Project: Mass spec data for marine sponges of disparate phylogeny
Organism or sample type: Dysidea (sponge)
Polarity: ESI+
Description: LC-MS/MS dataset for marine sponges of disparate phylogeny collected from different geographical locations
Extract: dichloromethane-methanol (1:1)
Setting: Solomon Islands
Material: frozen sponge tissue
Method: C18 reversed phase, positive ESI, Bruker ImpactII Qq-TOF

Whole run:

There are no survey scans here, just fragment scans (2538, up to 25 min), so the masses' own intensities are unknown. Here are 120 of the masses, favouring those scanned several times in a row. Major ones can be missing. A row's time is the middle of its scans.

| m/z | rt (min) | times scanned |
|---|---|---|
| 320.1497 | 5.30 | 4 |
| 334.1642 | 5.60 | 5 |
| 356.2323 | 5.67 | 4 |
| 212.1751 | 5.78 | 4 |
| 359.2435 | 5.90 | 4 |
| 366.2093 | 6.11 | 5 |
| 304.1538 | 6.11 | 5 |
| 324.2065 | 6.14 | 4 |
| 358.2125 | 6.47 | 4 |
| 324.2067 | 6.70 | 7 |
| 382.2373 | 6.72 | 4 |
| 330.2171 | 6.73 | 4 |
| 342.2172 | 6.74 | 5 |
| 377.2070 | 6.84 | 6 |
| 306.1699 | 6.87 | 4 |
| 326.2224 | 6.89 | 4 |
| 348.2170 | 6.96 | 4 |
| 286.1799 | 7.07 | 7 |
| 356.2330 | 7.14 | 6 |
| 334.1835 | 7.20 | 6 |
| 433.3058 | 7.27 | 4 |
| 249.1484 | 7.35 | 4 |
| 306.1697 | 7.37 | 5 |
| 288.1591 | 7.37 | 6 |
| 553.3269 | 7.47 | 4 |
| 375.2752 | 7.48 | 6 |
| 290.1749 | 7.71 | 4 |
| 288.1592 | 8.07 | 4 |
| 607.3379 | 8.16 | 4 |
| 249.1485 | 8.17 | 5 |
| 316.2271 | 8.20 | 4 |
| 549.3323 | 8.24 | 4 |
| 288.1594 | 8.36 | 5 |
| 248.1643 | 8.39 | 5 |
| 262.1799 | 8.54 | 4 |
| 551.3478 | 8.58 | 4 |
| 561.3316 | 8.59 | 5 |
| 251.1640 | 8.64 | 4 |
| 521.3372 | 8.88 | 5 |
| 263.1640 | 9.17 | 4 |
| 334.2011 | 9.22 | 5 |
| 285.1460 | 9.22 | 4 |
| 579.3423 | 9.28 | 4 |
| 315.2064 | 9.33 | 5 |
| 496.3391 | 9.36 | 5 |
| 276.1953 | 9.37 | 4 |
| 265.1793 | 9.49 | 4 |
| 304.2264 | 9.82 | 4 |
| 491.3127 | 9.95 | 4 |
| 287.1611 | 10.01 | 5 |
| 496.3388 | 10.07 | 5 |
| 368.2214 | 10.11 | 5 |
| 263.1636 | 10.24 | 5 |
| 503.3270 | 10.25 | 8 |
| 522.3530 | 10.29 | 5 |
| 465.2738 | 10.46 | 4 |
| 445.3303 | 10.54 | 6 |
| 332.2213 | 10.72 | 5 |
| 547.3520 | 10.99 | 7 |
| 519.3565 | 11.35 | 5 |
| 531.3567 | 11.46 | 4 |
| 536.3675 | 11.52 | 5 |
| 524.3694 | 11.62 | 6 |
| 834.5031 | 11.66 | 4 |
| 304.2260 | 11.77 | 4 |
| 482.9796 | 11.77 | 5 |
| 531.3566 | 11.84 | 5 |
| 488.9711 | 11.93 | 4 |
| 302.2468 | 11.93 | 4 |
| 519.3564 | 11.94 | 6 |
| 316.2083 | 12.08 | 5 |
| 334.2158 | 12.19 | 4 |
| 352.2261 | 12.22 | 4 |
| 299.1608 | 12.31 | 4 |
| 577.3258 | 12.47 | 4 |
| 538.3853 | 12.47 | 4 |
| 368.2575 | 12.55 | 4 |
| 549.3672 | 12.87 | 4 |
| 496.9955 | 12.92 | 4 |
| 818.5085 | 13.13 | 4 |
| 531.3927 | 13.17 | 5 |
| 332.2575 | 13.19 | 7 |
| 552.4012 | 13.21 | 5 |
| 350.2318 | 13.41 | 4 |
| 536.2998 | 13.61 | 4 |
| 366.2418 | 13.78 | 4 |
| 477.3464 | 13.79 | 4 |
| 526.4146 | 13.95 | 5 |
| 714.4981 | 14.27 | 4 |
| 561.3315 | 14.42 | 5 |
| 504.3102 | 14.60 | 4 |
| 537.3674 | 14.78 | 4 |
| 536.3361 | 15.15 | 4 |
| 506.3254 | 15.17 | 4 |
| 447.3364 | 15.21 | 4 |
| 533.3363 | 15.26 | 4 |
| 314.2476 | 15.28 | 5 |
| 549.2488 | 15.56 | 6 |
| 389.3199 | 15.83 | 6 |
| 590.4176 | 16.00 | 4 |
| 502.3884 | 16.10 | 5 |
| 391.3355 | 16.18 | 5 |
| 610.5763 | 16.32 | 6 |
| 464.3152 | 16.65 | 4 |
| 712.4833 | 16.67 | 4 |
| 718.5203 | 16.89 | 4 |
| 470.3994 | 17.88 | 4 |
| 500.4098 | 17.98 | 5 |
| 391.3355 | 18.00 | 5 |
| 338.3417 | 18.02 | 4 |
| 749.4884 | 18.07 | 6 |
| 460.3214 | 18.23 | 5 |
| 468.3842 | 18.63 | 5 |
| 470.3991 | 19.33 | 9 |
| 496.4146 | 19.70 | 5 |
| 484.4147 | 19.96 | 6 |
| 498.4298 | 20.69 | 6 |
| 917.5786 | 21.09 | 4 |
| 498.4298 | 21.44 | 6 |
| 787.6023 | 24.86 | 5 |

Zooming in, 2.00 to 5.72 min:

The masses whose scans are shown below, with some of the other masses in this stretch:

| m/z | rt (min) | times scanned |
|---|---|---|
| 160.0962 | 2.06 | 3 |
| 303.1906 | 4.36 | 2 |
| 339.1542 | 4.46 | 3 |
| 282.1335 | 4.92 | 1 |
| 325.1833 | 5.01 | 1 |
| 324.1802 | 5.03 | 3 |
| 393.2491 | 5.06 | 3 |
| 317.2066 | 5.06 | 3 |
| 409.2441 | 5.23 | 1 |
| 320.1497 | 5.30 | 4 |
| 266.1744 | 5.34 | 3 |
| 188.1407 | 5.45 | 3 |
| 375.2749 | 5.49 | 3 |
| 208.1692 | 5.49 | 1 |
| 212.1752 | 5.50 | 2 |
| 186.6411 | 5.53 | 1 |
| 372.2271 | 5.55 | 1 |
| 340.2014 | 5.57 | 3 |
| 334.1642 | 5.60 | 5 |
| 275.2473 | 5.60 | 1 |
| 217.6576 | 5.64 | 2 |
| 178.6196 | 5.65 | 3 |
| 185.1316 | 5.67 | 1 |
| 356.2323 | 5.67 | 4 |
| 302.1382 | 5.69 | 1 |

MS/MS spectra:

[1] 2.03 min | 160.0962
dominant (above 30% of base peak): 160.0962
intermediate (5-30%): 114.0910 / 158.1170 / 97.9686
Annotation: Likely formula C7H13NO3 ([M+H]+, ion C7H14NO3+). Likely class: Carboxylic acids and derivatives.
Peaks:
- 160.0962 = C7H14NO3+ precursor
- 114.0910 = C6H12NO+ (loss of CH2O2)
Structure candidates for C7H13NO3 [M+H]+, most likely first:
- Betonicine, C[N+]1(C)CC(O)CC1C(=O)[O-] (0.14)
- none of these (0.86)

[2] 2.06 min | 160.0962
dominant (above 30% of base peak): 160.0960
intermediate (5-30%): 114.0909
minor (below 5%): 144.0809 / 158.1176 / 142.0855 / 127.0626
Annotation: Likely formula C7H13NO3 ([M+H]+, ion C7H14NO3+).
Peaks:
- 160.0960 = C7H14NO3+ precursor
- 142.0855 = C7H12NO2+ (loss of H2O)
- 114.0909 = C6H12NO+ (loss of CH2O2)
Structure candidates for C7H13NO3 [M+H]+, most likely first:
- Betonicine, C[N+]1(C)CC(O)CC1C(=O)[O-] (0.34)
- 4-hydroxy-1-methylpiperidine-2-carboxylic acid, CN1CCC(O)CC1C(=O)O (0.04)
- none of these (0.62)

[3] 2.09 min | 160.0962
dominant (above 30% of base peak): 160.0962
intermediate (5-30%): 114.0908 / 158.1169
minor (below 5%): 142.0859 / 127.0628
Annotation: Likely formula C7H13NO3 ([M+H]+, ion C7H14NO3+).
Peaks:
- 160.0962 = C7H14NO3+ precursor
- 142.0859 = C7H12NO2+ (loss of H2O)
- 114.0908 = C6H12NO+ (loss of CH2O2)
Structure candidates for C7H13NO3 [M+H]+, most likely first:
- Betonicine, C[N+]1(C)CC(O)CC1C(=O)[O-] (0.34)
- 4-hydroxy-1-methylpiperidine-2-carboxylic acid, CN1CCC(O)CC1C(=O)O (0.04)
- none of these (0.62)

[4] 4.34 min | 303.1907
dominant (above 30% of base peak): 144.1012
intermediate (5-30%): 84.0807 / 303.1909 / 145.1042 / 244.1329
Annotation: Best ion formula, uncertain: C14H27N2O5+.
Peaks:
- 303.1909 = C14H27N2O5+ precursor
- 144.1012 = C7H14NO2+
- 84.0807 = C5H10N+
Structure candidates for C14H26N2O5 [M+H]+, most likely first:
- CCCCCC(=O)N(CN(O)C=O)CC(C)(C)CC(=O)O (0.10)
- COC(=O)C(CCCCNC(C)=O)NC(=O)OC(C)(C)C (0.03)
- none of these (0.87)

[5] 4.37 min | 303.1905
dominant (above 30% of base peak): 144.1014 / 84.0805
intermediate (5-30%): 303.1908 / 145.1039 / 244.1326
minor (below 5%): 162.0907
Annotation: Best ion formula, uncertain: C14H27N2O5+.
Peaks:
- 303.1908 = C14H27N2O5+ precursor
- 162.0907 = C10H12NO+
- 144.1014 = C7H14NO2+
- 84.0805 = C5H10N+
Structure candidates for C14H26N2O5 [M+H]+, most likely first:
- COC(=O)C(CCCCNC(C)=O)NC(=O)OC(C)(C)C (0.15)
- none of these (0.85)

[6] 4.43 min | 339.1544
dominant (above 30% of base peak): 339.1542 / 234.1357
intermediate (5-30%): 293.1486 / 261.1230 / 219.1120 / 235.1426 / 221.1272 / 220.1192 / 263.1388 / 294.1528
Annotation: Best ion formula, uncertain: C16H23N2O6+. The call may need more than this one scan.
Peaks:
- 339.1542 = C16H23N2O6+ precursor
- 293.1486 = C15H21N2O4+ (loss of CH2O2)
- 263.1388 = C14H19N2O3+ (loss of C2H4O3)
- 261.1230 = C14H17N2O3+ (loss of C2H6O3)
- 235.1426 = C13H19N2O2+
- 234.1357 = C13H18N2O2+•
- 221.1272 = C12H17N2O2+
- 220.1192 = C12H16N2O2+•
- 219.1120 = C12H15N2O2+

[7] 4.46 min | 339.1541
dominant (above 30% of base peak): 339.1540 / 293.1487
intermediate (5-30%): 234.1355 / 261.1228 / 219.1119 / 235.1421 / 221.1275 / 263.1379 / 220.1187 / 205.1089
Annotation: Formula only (level 4): C16H22N2O6, [M+H]+.
Peaks:
- 339.1540 = C16H23N2O6+ precursor
- 293.1487 = C15H21N2O4+ (loss of CH2O2)
- 263.1379 = C14H19N2O3+ (loss of C2H4O3)
- 261.1228 = C14H17N2O3+ (loss of C2H6O3)
- 234.1355 = C13H18N2O2+•
- 221.1275 = C12H17N2O2+
- 219.1119 = C12H15N2O2+
- 205.1089 = C12H15NO2+•

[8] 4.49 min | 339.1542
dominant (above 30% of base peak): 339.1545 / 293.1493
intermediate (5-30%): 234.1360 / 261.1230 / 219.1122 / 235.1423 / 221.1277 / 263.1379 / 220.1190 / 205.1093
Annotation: Losses from the precursor: CH2O2 to 293.1493. Formula candidates: C16H23N2O6+ 0.88. If right, neutral C16H22N2O6, [M+H]+. Under C16H23N2O6+: assigned product ions: 293.1493 C15H21N2O4+, 263.1379 C14H19N2O3+, 261.1230 C14H17N2O3+, 221.1277 C12H17N2O2+, 219.1122 C12H15N2O2+. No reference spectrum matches.

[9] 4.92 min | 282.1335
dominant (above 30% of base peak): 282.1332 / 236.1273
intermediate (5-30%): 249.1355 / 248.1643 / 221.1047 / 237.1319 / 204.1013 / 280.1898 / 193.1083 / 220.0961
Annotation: Best ion formula, uncertain: C14H20NO5+.
Peaks:
- 282.1332 = C14H20NO5+ precursor
- 236.1273 = C13H18NO3+ (loss of CH2O2)
- 221.1047 = C12H15NO3+•
- 220.0961 = C12H14NO3+ (loss of C2H6O2)
- 204.1013 = C12H14NO2+ (loss of C2H6O3)

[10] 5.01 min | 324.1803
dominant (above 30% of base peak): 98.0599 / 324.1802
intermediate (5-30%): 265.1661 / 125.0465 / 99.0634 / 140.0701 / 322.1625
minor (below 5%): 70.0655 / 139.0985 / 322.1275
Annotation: Formula candidates: C17H26NO5+ 0.74. Under C17H26NO5+: peaks explained: 140.0701 C7H10NO2+, 98.0599 C5H8NO+, 70.0655 C4H8N+. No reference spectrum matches.

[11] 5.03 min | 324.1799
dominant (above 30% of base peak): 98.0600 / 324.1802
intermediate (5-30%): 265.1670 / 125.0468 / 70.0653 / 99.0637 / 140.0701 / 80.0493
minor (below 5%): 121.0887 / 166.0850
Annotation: Formula candidates: C17H26NO5+ 0.71. Under C17H26NO5+: peaks explained: 140.0701 C7H10NO2+, 98.0600 C5H8NO+, 80.0493 C5H6N+, 70.0653 C4H8N+. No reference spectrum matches.

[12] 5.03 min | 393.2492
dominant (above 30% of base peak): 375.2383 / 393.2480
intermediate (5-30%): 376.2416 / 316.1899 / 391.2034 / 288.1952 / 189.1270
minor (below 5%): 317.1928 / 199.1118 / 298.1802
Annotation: Likely formula C20H32N4O4 ([M+H]+, ion C20H33N4O4+).
Peaks:
- 393.2480 = C20H33N4O4+ precursor
- 375.2383 = C20H31N4O3+ (loss of H2O)
- 316.1899 = C19H26NO3+ (loss of CH7N3O)
- 288.1952 = C18H26NO2+
- 189.1270 = C13H17O+

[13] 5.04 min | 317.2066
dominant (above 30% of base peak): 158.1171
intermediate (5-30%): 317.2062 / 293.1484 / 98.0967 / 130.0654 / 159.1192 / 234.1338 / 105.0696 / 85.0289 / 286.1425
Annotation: Likely formula C15H28N2O5 ([M+H]+, ion C15H29N2O5+). Likely class: Carboxylic acids and derivatives.
Peaks:
- 317.2062 = C15H29N2O5+ precursor
- 234.1338 = C10H20NO5+ (loss of C5H9N)
- 158.1171 = C8H16NO2+
- 130.0654 = C9H8N+
- 105.0696 = C8H9+
- 98.0967 = C6H12N+
- 85.0289 = C4H5O2+

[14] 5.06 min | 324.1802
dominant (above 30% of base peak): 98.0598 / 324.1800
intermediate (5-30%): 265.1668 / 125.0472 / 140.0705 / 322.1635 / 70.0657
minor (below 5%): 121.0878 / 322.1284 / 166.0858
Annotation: Formula candidates: C17H26NO5+ 0.87. Under C17H26NO5+: assigned ions: 166.0858 C9H12NO2+, 140.0705 C7H10NO2+, 98.0598 C5H8NO+, 70.0657 C4H8N+. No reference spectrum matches.

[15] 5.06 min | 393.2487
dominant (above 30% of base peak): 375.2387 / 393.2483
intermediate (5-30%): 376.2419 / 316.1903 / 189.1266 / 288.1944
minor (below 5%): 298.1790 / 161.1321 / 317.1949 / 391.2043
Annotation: Likely formula C20H32N4O4 ([M+H]+, ion C20H33N4O4+).
Peaks:
- 393.2483 = C20H33N4O4+ precursor
- 375.2387 = C20H31N4O3+ (loss of H2O)
- 316.1903 = C19H26NO3+ (loss of CH7N3O)
- 298.1790 = C19H24NO2+
- 288.1944 = C18H26NO2+
- 189.1266 = C13H17O+

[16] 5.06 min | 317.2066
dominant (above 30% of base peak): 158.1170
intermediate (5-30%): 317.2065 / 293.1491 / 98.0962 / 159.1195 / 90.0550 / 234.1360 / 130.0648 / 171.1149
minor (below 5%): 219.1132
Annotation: Likely formula C15H28N2O5 ([M+H]+, ion C15H29N2O5+). Likely class: Carboxylic acids and derivatives.
Peaks:
- 317.2065 = C15H29N2O5+ precursor
- 219.1132 = C12H15N2O2+
- 158.1170 = C8H16NO2+
- 130.0648 = C9H8N+
- 98.0962 = C6H12N+
- 90.0550 = C3H8NO2+

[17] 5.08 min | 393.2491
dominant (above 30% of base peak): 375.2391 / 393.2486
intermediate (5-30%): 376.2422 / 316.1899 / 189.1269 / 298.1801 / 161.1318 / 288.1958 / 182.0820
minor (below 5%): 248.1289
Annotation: Likely formula C20H32N4O4 ([M+H]+, ion C20H33N4O4+).
Peaks:
- 393.2486 = C20H33N4O4+ precursor
- 375.2391 = C20H31N4O3+ (loss of H2O)
- 316.1899 = C19H26NO3+ (loss of CH7N3O)
- 298.1801 = C19H24NO2+
- 288.1958 = C18H26NO2+
- 248.1289 = C14H18NO3+
- 189.1269 = C13H17O+
- 161.1318 = C12H17+

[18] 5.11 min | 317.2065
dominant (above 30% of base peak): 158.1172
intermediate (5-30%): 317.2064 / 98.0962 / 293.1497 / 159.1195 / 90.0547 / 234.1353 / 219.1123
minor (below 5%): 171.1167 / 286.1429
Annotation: Likely formula C15H28N2O5 ([M+H]+, ion C15H29N2O5+). Likely class: Carboxylic acids and derivatives.
Peaks:
- 317.2064 = C15H29N2O5+ precursor
- 219.1123 = C12H15N2O2+
- 171.1167 = C13H15+
- 158.1172 = C8H16NO2+
- 98.0962 = C6H12N+
- 90.0547 = C3H8NO2+

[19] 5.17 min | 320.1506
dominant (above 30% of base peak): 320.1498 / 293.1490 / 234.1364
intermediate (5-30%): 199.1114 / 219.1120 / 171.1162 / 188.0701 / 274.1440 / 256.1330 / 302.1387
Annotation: Reads as calcium adduct ion (CaC14H24N4O2+).

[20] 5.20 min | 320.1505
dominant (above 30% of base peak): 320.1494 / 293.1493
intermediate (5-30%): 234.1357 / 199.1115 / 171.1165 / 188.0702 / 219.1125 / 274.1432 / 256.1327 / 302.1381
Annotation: Reads as calcium adduct ion (CaC14H24N4O2+).

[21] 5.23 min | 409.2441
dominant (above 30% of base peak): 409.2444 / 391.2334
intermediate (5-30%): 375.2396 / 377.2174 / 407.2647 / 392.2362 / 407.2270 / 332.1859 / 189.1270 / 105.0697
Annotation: Best ion formula, uncertain: C20H33N4O5+.
Peaks:
- 409.2444 = C20H33N4O5+ precursor
- 391.2334 = C20H31N4O4+ (loss of H2O)
- 377.2174 = C19H29N4O4+ (loss of CH4O)
- 332.1859 = C19H26NO4+ (loss of CH7N3O)
- 189.1270 = C13H17O+
- 105.0697 = C8H9+

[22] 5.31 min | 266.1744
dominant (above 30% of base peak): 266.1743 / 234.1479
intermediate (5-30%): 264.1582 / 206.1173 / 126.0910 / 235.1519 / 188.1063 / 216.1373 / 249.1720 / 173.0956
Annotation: Likely formula C15H23NO3 ([M+H]+, ion C15H24NO3+).
Peaks:
- 266.1743 = C15H24NO3+ precursor
- 234.1479 = C14H20NO2+ (loss of CH4O)
- 216.1373 = C14H18NO+
- 206.1173 = C12H16NO2+ (loss of C3H8O)
- 188.1063 = C12H14NO+
- 173.0956 = C12H13O+
- 126.0910 = C7H12NO+

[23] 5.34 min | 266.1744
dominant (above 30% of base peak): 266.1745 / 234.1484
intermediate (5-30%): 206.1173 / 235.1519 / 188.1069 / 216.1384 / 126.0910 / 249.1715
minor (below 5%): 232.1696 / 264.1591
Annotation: The ion is C15H24NO3+.
Peaks:
- 266.1745 = C15H24NO3+ precursor
- 249.1715 = C15H23NO2+•
- 234.1484 = C14H20NO2+ (loss of CH4O)
- 216.1384 = C14H18NO+
- 206.1173 = C12H16NO2+ (loss of C3H8O)
- 188.1069 = C12H14NO+
- 126.0910 = C7H12NO+

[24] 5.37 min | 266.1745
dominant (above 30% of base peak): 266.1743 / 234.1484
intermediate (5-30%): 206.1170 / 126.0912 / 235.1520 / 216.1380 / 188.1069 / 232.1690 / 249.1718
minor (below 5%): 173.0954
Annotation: The ion is C15H24NO3+.
Peaks:
- 266.1743 = C15H24NO3+ precursor
- 234.1484 = C14H20NO2+ (loss of CH4O)
- 216.1380 = C14H18NO+
- 206.1170 = C12H16NO2+ (loss of C3H8O)
- 188.1069 = C12H14NO+
- 173.0954 = C12H13O+
- 126.0912 = C7H12NO+

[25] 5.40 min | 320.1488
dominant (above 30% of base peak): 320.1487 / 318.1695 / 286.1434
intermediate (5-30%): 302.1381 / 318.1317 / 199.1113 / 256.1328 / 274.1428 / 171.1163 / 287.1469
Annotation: Likely formula C17H21NO5 ([M+H]+, ion C17H22NO5+).
Peaks:
- 320.1487 = C17H22NO5+ precursor
- 302.1381 = C17H20NO4+ (loss of H2O)
- 274.1428 = C16H20NO3+ (loss of CH2O2)
- 256.1328 = C16H18NO2+ (loss of CH2O2 + H2O)
- 199.1113 = C14H15O+
- 171.1163 = C13H15+

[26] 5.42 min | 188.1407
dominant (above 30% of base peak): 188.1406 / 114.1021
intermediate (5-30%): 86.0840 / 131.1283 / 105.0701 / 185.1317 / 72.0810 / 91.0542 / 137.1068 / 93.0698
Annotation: Low-mass fragments fit 114.1021 C5H12N3+, 93.0698 C7H9+, 72.0810 C4H10N+. No formula scored well. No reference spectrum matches.

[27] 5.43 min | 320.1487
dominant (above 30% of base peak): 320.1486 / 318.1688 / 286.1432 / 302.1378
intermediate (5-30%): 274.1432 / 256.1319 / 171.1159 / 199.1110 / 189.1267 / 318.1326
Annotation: Likely formula C17H21NO5 ([M+H]+, ion C17H22NO5+).
Peaks:
- 320.1486 = C17H22NO5+ precursor
- 302.1378 = C17H20NO4+ (loss of H2O)
- 274.1432 = C16H20NO3+ (loss of CH2O2)
- 256.1319 = C16H18NO2+ (loss of CH2O2 + H2O)
- 199.1110 = C14H15O+
- 189.1267 = C13H17O+
- 171.1159 = C13H15+

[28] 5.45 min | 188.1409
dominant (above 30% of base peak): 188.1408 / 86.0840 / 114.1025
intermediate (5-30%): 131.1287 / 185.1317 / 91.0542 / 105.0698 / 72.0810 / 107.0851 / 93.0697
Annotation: Low-mass fragments fit 107.0851 C8H11+, 93.0697 C7H9+, 72.0810 C4H10N+. No formula scored well. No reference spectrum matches.

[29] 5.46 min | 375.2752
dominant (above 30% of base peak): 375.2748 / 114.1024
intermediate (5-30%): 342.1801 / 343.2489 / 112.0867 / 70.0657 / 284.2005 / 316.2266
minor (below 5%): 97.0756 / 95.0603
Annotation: Losses from the precursor: CH4O to 343.2489. Low-mass fragments fit 114.1024 C5H12N3+, 112.0867 C5H10N3+, 97.0756 C5H9N2+, 95.0603 C5H7N2+, 70.0657 C4H8N+. Commonly read as 70.0657 (proline immonium), though other structures fit. No formula scored well. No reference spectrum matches.

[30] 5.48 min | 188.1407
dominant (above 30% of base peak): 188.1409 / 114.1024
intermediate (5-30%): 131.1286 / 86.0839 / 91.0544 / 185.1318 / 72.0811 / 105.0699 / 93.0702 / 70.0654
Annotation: Low-mass fragments fit 114.1024 C5H12N3+, 93.0702 C7H9+, 72.0811 C4H10N+, 70.0654 C4H8N+. Commonly read as 70.0654 (proline immonium), though other structures fit. No formula scored well. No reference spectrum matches.

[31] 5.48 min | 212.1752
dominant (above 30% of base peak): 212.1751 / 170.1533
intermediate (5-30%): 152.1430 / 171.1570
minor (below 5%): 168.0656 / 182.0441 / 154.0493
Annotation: Likely formula C11H21N3O ([M+H]+, ion C11H22N3O+).
Peaks:
- 212.1751 = C11H22N3O+ precursor
- 170.1533 = C10H20NO+ (loss of CH2N2)
- 152.1430 = C10H18N+ (loss of CH4N2O)

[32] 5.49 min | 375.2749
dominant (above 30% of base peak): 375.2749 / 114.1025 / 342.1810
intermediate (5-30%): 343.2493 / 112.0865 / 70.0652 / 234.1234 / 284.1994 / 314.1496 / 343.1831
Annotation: Losses from the precursor: CH4O to 343.2493. Low-mass fragments fit 112.0865 C5H10N3+, 70.0652 C4H8N+. Commonly read as 70.0652 (proline immonium), though other structures fit. No formula scored well. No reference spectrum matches.

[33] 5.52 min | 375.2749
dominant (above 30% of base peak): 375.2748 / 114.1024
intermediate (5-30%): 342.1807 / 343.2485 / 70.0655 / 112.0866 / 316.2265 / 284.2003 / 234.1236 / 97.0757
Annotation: Losses from the precursor: CH4O to 343.2485. Low-mass fragments fit 114.1024 C5H12N3+, 112.0866 C5H10N3+, 97.0757 C5H9N2+, 70.0655 C4H8N+. Commonly read as 70.0655 (proline immonium), though other structures fit. No formula scored well. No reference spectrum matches.

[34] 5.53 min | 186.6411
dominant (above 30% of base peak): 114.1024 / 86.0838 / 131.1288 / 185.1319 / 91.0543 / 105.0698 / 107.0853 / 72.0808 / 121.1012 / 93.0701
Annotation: No formula scored well. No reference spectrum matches.

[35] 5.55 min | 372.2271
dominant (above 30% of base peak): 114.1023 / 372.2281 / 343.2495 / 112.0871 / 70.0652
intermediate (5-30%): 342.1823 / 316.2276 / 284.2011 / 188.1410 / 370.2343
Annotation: Low-mass fragments fit 114.1023 C5H12N3+, 70.0652 C4H8N+. Commonly read as 70.0652 (proline immonium), though other structures fit. No formula scored well. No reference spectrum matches.

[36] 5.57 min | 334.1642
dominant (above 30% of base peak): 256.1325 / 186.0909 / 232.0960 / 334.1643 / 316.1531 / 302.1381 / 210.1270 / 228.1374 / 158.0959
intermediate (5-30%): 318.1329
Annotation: Likely formula C18H23NO5 ([M+H]+, ion C18H24NO5+).
Peaks:
- 334.1643 = C18H24NO5+ precursor
- 318.1329 = C17H20NO5+ (loss of CH4)
- 316.1531 = C18H22NO4+ (loss of H2O)
- 302.1381 = C17H20NO4+ (loss of CH4O)
- 256.1325 = C16H18NO2+ (loss of C2H6O3)
- 232.0960 = C13H14NO3+
- 228.1374 = C15H18NO+
- 210.1270 = C15H16N+
- 186.0909 = C12H12NO+
- 158.0959 = C11H12N+

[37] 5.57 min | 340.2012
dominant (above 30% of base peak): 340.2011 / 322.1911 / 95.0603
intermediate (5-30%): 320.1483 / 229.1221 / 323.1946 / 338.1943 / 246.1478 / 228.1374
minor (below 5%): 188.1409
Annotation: Likely formula C20H25N3O2 ([M+H]+, ion C20H26N3O2+).
Peaks:
- 322.1911 = C20H24N3O+ (loss of H2O)
- 246.1478 = C15H20NO2+ (loss of C5H6N2)
- 229.1221 = C15H17O2+
- 228.1374 = C15H18NO+
- 95.0603 = C5H7N2+

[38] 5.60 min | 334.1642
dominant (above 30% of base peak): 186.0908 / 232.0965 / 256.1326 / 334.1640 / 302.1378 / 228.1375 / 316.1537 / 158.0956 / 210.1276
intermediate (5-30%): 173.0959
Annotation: Likely formula C18H23NO5 ([M+H]+, ion C18H24NO5+).
Peaks:
- 334.1640 = C18H24NO5+ precursor
- 316.1537 = C18H22NO4+ (loss of H2O)
- 302.1378 = C17H20NO4+ (loss of CH4O)
- 256.1326 = C16H18NO2+ (loss of C2H6O3)
- 232.0965 = C13H14NO3+
- 228.1375 = C15H18NO+
- 210.1276 = C15H16N+
- 186.0908 = C12H12NO+
- 173.0959 = C12H13O+
- 158.0956 = C11H12N+

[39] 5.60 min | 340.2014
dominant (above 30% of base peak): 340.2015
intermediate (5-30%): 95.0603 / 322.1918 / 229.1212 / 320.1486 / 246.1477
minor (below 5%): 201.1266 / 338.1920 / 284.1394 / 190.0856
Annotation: Likely formula C20H25N3O2 ([M+H]+, ion C20H26N3O2+).
Peaks:
- 340.2015 = C20H26N3O2+ precursor
- 322.1918 = C20H24N3O+ (loss of H2O)
- 284.1394 = C16H18N3O2+ (loss of C4H8)
- 246.1477 = C15H20NO2+ (loss of C5H6N2)
- 229.1212 = C15H17O2+
- 201.1266 = C14H17O+
- 190.0856 = C11H12NO2+
- 95.0603 = C5H7N2+

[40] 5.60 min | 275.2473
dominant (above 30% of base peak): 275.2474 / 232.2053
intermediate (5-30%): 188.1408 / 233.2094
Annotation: Likely formula C18H30N2 ([M+H]+, ion C18H31N2+).
Peaks:
- 275.2474 = C18H31N2+ precursor
- 232.2053 = C16H26N+ (loss of C2H5N)

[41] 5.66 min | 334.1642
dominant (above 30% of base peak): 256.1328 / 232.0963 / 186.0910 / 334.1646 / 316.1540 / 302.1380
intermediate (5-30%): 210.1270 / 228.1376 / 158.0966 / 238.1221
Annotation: Likely formula C18H23NO5 ([M+H]+, ion C18H24NO5+).
Peaks:
- 334.1646 = C18H24NO5+ precursor
- 316.1540 = C18H22NO4+ (loss of H2O)
- 302.1380 = C17H20NO4+ (loss of CH4O)
- 256.1328 = C16H18NO2+ (loss of C2H6O3)
- 238.1221 = C16H16NO+
- 232.0963 = C13H14NO3+
- 228.1376 = C15H18NO+
- 210.1270 = C15H16N+
- 186.0910 = C12H12NO+
- 158.0966 = C11H12N+

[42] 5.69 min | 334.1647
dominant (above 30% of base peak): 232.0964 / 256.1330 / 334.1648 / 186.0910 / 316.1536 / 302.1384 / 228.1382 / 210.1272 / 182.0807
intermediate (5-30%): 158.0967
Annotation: Likely formula C18H23NO5 ([M+H]+, ion C18H24NO5+).
Peaks:
- 334.1648 = C18H24NO5+ precursor
- 316.1536 = C18H22NO4+ (loss of H2O)
- 302.1384 = C17H20NO4+ (loss of CH4O)
- 256.1330 = C16H18NO2+ (loss of C2H6O3)
- 232.0964 = C13H14NO3+
- 228.1382 = C15H18NO+
- 210.1272 = C15H16N+
- 186.0910 = C12H12NO+
- 182.0807 = C9H12NO3+
- 158.0967 = C11H12N+

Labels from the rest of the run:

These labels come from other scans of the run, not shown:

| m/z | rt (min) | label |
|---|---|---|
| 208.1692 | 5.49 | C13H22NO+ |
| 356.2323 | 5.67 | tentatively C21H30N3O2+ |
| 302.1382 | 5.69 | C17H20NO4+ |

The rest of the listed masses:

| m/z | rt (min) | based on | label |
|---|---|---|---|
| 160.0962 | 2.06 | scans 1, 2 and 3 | probably C7H13NO3 [M+H]+ |
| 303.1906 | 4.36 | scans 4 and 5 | tentatively C14H27N2O5+ |
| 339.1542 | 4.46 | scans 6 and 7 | probably C16H22N2O6 [M+H]+ |
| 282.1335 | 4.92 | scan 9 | tentatively C14H20NO5+ |
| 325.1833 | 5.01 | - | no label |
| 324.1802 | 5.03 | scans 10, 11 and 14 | no label |
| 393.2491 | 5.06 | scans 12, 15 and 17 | probably C20H32N4O4 [M+H]+ |
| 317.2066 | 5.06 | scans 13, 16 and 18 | probably C15H28N2O5 [M+H]+ |
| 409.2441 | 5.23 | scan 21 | tentatively C20H33N4O5+ |
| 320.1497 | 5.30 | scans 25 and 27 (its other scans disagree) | probably C17H21NO5 [M+H]+ |
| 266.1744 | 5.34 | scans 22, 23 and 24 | probably C15H23NO3 [M+H]+ |
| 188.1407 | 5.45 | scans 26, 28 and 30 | no label |
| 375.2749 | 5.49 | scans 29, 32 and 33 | no label |
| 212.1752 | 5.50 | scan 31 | probably C11H21N3O [M+H]+ |
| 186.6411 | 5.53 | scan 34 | no label |
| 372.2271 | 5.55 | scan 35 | no label |
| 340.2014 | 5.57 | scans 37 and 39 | probably C20H25N3O2 [M+H]+ |
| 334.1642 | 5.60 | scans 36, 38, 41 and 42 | probably C18H23NO5 [M+H]+ |
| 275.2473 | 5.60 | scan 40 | probably C18H30N2 [M+H]+ |
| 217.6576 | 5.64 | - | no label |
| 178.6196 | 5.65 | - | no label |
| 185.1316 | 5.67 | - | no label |